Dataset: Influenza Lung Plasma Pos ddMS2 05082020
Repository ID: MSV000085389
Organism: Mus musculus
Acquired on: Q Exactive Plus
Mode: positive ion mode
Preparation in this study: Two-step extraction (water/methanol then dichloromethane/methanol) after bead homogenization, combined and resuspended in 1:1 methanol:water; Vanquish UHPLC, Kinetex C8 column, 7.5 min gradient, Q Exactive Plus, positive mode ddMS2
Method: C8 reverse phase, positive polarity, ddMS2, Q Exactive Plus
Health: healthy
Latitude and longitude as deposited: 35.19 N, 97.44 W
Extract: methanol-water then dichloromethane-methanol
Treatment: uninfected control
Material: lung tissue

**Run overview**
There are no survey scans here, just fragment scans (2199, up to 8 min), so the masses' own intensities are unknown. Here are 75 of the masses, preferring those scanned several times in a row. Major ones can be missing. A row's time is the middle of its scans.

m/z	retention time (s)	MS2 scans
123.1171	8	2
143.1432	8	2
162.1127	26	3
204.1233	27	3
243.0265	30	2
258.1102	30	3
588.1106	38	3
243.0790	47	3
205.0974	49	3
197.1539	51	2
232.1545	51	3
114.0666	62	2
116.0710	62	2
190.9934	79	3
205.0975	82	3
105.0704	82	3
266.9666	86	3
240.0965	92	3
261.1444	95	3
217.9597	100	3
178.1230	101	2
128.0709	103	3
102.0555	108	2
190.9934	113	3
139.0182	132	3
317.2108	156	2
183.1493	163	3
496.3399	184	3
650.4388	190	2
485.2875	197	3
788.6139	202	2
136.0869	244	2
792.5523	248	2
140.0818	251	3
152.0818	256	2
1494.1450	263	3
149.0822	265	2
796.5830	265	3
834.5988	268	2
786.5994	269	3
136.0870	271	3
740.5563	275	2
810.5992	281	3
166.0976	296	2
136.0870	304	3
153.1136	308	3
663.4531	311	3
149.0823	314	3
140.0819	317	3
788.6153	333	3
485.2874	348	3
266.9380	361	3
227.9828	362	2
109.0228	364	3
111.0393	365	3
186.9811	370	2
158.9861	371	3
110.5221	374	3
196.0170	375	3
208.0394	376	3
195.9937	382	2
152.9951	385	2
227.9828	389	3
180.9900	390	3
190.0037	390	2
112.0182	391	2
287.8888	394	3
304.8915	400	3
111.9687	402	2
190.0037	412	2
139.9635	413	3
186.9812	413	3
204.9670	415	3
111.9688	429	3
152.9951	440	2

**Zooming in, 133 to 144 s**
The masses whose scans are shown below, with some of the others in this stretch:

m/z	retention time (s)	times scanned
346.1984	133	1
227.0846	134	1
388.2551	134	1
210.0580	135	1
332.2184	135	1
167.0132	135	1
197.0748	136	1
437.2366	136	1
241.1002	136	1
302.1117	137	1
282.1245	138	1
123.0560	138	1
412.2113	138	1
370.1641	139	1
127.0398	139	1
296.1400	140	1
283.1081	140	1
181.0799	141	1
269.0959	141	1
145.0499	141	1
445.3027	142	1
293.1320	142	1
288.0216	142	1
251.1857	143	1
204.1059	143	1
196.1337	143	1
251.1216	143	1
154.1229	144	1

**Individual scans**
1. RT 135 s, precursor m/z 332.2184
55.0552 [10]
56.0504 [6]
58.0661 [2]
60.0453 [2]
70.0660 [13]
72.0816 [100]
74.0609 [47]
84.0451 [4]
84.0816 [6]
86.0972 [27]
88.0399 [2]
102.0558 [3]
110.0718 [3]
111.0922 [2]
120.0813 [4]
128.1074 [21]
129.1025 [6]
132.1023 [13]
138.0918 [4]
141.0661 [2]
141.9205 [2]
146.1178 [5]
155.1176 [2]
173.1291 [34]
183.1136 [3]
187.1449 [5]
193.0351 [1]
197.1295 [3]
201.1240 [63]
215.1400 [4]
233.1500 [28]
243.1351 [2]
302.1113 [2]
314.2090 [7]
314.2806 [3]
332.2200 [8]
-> Ion C15H30N3O5+, likely [M+H]+ of C15H29N3O5; structure open. Confidence 0.96.
Candidates for C15H29N3O5 [M+H]+, with the chance of each:
Leu-Thr-Val, CC(C)CC(N)C(=O)NC(C(=O)NC(C(=O)O)C(C)C)C(C)O: 7%
Val-Thr-Leu, CC(C)CC(NC(=O)C(NC(=O)C(N)C(C)C)C(C)O)C(=O)O: 7%
not listed: 86%
Peaks:
332.2200 C15H30N3O5+ (precursor)
314.2090 C15H28N3O4+ (loss of H2O)
233.1500 C10H21N2O4+ (loss of C5H9NO)
201.1240 C9H17N2O3+
187.1449 C9H19N2O2+
173.1291 C8H17N2O2+
146.1178 C7H16NO2+
132.1023 C6H14NO2+
129.1025 C6H13N2O+
128.1074 C7H14NO+
120.0813 C8H10N+
86.0972 C5H12N+
84.0816 C5H10N+
74.0609 C3H8NO+
72.0816 C4H10N+
70.0660 C4H8N+
56.0504 C3H6N+
55.0552 C4H7+

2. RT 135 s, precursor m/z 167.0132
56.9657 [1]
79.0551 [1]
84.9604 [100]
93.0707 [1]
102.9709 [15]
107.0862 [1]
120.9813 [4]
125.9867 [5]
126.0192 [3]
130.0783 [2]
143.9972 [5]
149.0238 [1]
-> Likely inorganic or metal-containing ion. Confidence 0.80.

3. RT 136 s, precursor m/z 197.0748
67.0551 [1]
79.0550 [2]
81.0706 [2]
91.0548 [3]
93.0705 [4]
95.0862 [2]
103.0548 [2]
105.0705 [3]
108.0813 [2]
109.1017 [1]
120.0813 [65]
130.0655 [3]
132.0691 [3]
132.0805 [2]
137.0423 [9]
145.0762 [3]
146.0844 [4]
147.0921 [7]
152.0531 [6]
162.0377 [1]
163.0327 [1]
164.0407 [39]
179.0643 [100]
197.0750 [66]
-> Neutral losses: H2O to 179.0643. Formula candidates: C9H13N2OS+, score 0.70. If right, neutral C9H12N2OS, [M+H]+. If C9H13N2OS+: assigned ions: 179.0643 C9H11N2S+, 152.0531 C8H10NS+, 147.0921 C9H11N2+, 137.0423 C8H9S+, 120.0813 C8H10N+. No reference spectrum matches.

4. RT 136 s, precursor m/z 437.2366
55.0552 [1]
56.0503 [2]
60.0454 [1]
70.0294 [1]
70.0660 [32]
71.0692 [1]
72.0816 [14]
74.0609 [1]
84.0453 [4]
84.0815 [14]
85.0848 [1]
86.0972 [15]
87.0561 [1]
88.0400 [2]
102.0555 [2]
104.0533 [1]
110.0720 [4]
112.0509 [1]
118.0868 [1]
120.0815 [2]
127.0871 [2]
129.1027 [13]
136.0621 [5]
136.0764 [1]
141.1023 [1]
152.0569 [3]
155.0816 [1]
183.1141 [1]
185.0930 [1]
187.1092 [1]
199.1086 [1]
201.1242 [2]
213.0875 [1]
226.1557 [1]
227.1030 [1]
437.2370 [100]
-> Small ions: 120.0815 C8H10N+, 110.0720 C5H8N3+, 88.0400 C3H6NO2+, 86.0972 C5H12N+, 84.0815 C5H10N+, 84.0453 C4H6NO+, 72.0816 C4H10N+, 70.0660 C4H8N+, 56.0503 C3H6N+. Often a marker: 86.0972 (leucine or isoleucine immonium), 84.0815 (lysine or pipecolate immonium), 70.0660 (proline immonium); isomers are possible. No confident formula. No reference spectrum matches.

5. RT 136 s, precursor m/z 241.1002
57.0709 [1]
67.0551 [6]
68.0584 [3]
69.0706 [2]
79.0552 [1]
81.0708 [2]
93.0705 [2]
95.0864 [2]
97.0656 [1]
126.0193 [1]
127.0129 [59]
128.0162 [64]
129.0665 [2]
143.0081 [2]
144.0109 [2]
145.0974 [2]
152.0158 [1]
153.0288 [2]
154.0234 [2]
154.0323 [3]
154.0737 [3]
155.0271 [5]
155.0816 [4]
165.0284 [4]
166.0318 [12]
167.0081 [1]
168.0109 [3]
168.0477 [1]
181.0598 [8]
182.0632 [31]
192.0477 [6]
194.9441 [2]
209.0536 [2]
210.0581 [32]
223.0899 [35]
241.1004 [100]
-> Probably not a sample metabolite as such: iron adduct ion, FeC10H21N2O+. Confidence 0.90.

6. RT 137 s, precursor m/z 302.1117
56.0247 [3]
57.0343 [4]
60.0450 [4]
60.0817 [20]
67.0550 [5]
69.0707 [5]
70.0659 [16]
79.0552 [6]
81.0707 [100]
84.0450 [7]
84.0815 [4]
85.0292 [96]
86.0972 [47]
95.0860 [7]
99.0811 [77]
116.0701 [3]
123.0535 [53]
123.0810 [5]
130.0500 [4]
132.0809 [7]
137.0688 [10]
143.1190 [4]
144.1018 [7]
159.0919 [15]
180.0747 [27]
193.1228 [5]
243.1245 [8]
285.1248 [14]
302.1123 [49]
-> Small ions: 132.0809 C9H10N+, 99.0811 C6H11O+, 95.0860 C7H11+, 86.0972 C5H12N+, 85.0292 C4H5O2+, 84.0450 C4H6NO+, 81.0707 C6H9+, 79.0552 C6H7+, 70.0659 C4H8N+, 60.0817 C3H10N+. Often a marker: 86.0972 (leucine or isoleucine immonium), 85.0292 (the acylcarnitine marker), 70.0659 (proline immonium); isomers are possible. No confident formula. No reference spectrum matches.

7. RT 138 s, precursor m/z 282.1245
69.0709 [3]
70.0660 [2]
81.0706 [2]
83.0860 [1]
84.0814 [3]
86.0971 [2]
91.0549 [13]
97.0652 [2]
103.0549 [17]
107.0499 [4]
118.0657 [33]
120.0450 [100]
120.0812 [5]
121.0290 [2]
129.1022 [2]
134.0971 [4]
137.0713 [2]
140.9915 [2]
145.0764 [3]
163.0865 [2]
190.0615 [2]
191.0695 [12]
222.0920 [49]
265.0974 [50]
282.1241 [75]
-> Tentative composition C16H16N3O2+. Confidence 0.59.
Peaks:
282.1241 C16H16N3O2+ (precursor)
222.0920 C15H12NO+ (loss of CH4N2O)
191.0695 C9H9N3O2+•
120.0812 C8H10N+
120.0450 C7H6NO+
118.0657 C8H8N+
107.0499 C7H7O+
103.0549 C8H7+
91.0549 C7H7+

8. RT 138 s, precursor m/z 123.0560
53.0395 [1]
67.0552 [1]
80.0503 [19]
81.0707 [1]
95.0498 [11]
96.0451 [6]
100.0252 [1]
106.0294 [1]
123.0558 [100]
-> Tentatively Nicotinamide, NC(=O)c1cccnc1 or a related isomer (C6H6N2O, [M+H]+). Confidence 0.67. Likely class: Pyridines and derivatives.
Candidates for C6H6N2O [M+H]+, with the chance of each:
Nicotinamide, NC(=O)c1cccnc1: 48%
not listed: 52%
Peaks:
123.0558 C6H7N2O+ (precursor)
106.0294 C6H4NO+ (loss of NH3)
96.0451 C5H6NO+ (loss of HCN)
80.0503 C5H6N+ (loss of HNCO)
67.0552 C5H7+ (loss of CN2O)
53.0395 C4H5+ (loss of C2H2N2O)

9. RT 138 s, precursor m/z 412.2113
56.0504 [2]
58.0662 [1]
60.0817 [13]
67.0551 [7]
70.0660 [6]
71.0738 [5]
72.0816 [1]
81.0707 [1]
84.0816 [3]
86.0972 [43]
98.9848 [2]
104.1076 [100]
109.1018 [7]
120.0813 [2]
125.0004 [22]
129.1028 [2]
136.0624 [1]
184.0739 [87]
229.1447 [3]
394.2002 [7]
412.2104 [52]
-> Tentatively the lipid LPC 9:1;O (C17H34NO8P, [M+H]+). Confidence 0.76.
Peaks:
412.2104 C17H35NO8P+ (precursor)
394.2002 C17H33NO7P+ (loss of H2O)
184.0739 C5H15NO4P+
125.0004 C2H6O4P+
109.1018 C8H13+
104.1076 C5H14NO+
86.0972 C5H12N+
70.0660 C4H8N+
67.0551 C5H7+
60.0817 C3H10N+

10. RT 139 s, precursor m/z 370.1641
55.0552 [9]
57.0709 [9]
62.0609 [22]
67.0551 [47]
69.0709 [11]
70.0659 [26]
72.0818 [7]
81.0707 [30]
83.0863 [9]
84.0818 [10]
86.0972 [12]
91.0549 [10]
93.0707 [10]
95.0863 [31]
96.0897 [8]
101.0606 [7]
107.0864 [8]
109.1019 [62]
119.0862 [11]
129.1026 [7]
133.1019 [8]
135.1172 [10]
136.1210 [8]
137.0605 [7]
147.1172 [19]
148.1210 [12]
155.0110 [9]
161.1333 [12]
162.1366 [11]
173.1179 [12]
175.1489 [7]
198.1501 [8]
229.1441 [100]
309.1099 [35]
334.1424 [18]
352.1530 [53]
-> Tentatively the lipid LPE 9:1;O (C14H28NO8P, [M+H]+). Confidence 0.91.
Peaks:
352.1530 C14H27NO7P+ (loss of H2O)
334.1424 C14H25NO6P+ (loss of 2 H2O)
229.1441 C12H21O4+
198.1501 C11H20NO2+
175.1489 C13H19+
173.1179 C9H17O3+
161.1333 C12H17+
155.0110 C3H8O5P+
147.1172 C11H15+
137.0605 C8H9O2+
135.1172 C10H15+
133.1019 C10H13+
119.0862 C9H11+
109.1019 C8H13+
107.0864 C8H11+
101.0606 C5H9O2+
95.0863 C7H11+
93.0707 C7H9+
91.0549 C7H7+
86.0972 C5H12N+
84.0818 C5H10N+
83.0863 C6H11+
81.0707 C6H9+
72.0818 C4H10N+
70.0659 C4H8N+
69.0709 C5H9+
67.0551 C5H7+
62.0609 C2H8NO+
57.0709 C4H9+
55.0552 C4H7+

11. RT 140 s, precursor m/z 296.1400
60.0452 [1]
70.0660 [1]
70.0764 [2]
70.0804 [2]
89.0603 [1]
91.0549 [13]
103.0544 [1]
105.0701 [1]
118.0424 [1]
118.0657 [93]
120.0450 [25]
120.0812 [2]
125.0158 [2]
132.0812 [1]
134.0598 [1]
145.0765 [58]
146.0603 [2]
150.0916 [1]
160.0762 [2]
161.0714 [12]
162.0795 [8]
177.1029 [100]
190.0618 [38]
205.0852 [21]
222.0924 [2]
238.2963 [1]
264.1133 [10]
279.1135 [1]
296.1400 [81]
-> Formula candidates: C17H18N3O2+, score 0.81. If right, neutral C17H17N3O2, [M+H]+. If C17H18N3O2+: peaks explained: 190.0618 C9H8N3O2+, 177.1029 C10H13N2O+, 161.0714 C9H9N2O+, 145.0765 C9H9N2+, 120.0450 C7H6NO+, 118.0657 C8H8N+, 91.0549 C7H7+. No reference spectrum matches.

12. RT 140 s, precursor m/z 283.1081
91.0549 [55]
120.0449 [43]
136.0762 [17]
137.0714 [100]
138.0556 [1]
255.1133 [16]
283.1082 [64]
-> Tentative composition C16H15N2O3+. Confidence 0.73.
Peaks:
283.1082 C16H15N2O3+ (precursor)
255.1133 C15H15N2O2+ (loss of CO)
137.0714 C7H9N2O+
136.0762 C8H10NO+
120.0449 C7H6NO+
91.0549 C7H7+

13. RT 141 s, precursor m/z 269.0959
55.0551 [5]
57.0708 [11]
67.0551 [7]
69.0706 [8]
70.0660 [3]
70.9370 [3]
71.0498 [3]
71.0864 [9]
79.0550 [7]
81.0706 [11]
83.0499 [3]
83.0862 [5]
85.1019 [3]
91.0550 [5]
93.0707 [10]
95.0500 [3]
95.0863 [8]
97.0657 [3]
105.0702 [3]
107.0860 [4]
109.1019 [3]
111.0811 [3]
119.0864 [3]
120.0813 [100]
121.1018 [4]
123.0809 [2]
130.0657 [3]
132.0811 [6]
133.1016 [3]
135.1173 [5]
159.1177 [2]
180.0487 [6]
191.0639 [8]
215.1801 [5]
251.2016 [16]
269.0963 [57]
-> Tentative composition C12H17N2O3S+. Confidence 0.54.
Candidates for C12H16N2O3S [M+H]+, with the chance of each:
Phe-Cys, NC(Cc1ccccc1)C(=O)NC(CS)C(=O)O: 12%
not listed: 88%
Peaks:
269.0963 C12H17N2O3S+ (precursor)
180.0487 C9H10NOS+ (loss of C3H7NO2)
135.1173 C10H15+
132.0811 C9H10N+
120.0813 C8H10N+
107.0860 C8H11+
95.0863 C7H11+
93.0707 C7H9+
91.0550 C7H7+
83.0862 C6H11+
81.0706 C6H9+
79.0550 C6H7+
71.0864 C5H11+
69.0706 C5H9+
67.0551 C5H7+
57.0708 C4H9+
55.0551 C4H7+

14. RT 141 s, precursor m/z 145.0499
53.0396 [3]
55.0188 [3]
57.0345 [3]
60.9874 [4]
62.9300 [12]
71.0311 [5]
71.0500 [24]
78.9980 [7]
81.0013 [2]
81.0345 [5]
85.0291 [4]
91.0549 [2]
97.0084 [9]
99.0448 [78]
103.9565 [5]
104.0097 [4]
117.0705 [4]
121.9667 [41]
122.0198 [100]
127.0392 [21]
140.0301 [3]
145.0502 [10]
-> Composition C6H9O4+; not identified further. Much of the strong signal is not assigned to this ion.

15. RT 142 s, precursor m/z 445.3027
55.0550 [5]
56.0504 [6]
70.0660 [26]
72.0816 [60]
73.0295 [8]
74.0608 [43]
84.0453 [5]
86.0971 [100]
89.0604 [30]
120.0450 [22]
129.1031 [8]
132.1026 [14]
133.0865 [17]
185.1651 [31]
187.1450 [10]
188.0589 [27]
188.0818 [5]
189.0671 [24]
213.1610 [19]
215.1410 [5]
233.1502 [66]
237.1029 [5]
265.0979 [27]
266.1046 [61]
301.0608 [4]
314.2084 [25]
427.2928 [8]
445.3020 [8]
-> Ion C21H41N4O6+, likely [M+H]+ of C21H40N4O6; structure open. This scan alone may not settle the call. Confidence 0.90.
Peaks:
445.3020 C21H41N4O6+ (precursor)
427.2928 C21H39N4O5+ (loss of H2O)
314.2084 C15H28N3O4+
237.1029 C15H13N2O+
233.1502 C10H21N2O4+
215.1410 C10H19N2O3+
213.1610 C11H21N2O2+
189.0671 C10H9N2O2+
188.0589 C10H8N2O2+•
187.1450 C9H19N2O2+
185.1651 C10H21N2O+
132.1026 C6H14NO2+
129.1031 C6H13N2O+
120.0450 C7H6NO+
86.0971 C5H12N+
84.0453 C4H6NO+
74.0608 C3H8NO+
73.0295 C3H5O2+
72.0816 C4H10N+
70.0660 C4H8N+
56.0504 C3H6N+
55.0550 C4H7+

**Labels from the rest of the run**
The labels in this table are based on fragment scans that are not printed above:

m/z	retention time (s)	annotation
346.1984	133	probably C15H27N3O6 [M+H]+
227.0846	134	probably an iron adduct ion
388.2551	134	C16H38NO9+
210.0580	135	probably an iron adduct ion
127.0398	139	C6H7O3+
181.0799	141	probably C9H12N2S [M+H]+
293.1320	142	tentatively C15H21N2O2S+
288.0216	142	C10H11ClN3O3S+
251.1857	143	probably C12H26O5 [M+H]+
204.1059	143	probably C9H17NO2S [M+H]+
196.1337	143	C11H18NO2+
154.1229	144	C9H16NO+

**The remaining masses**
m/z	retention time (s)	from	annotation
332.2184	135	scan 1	probably C15H29N3O5 [M+H]+
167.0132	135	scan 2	probably an inorganic or metal-containing ion
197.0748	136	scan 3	not assigned
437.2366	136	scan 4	not assigned
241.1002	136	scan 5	probably an iron adduct ion
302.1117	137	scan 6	not assigned
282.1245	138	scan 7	tentatively C16H16N3O2+
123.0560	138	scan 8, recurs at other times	tentatively Nicotinamide or an isomer, C6H6N2O [M+H]+ (perhaps background, or a peak's tail)
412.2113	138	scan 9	tentatively LPC 9:1;O, C17H34NO8P [M+H]+
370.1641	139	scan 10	tentatively LPE 9:1;O, C14H28NO8P [M+H]+
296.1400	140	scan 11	not assigned
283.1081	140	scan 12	tentatively C16H15N2O3+
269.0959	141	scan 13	tentatively C12H17N2O3S+
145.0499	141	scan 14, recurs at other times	probably C6H9O4+ (the spectrum may be mixed) (perhaps background, or a peak's tail)
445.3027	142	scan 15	probably C21H40N4O6 [M+H]+
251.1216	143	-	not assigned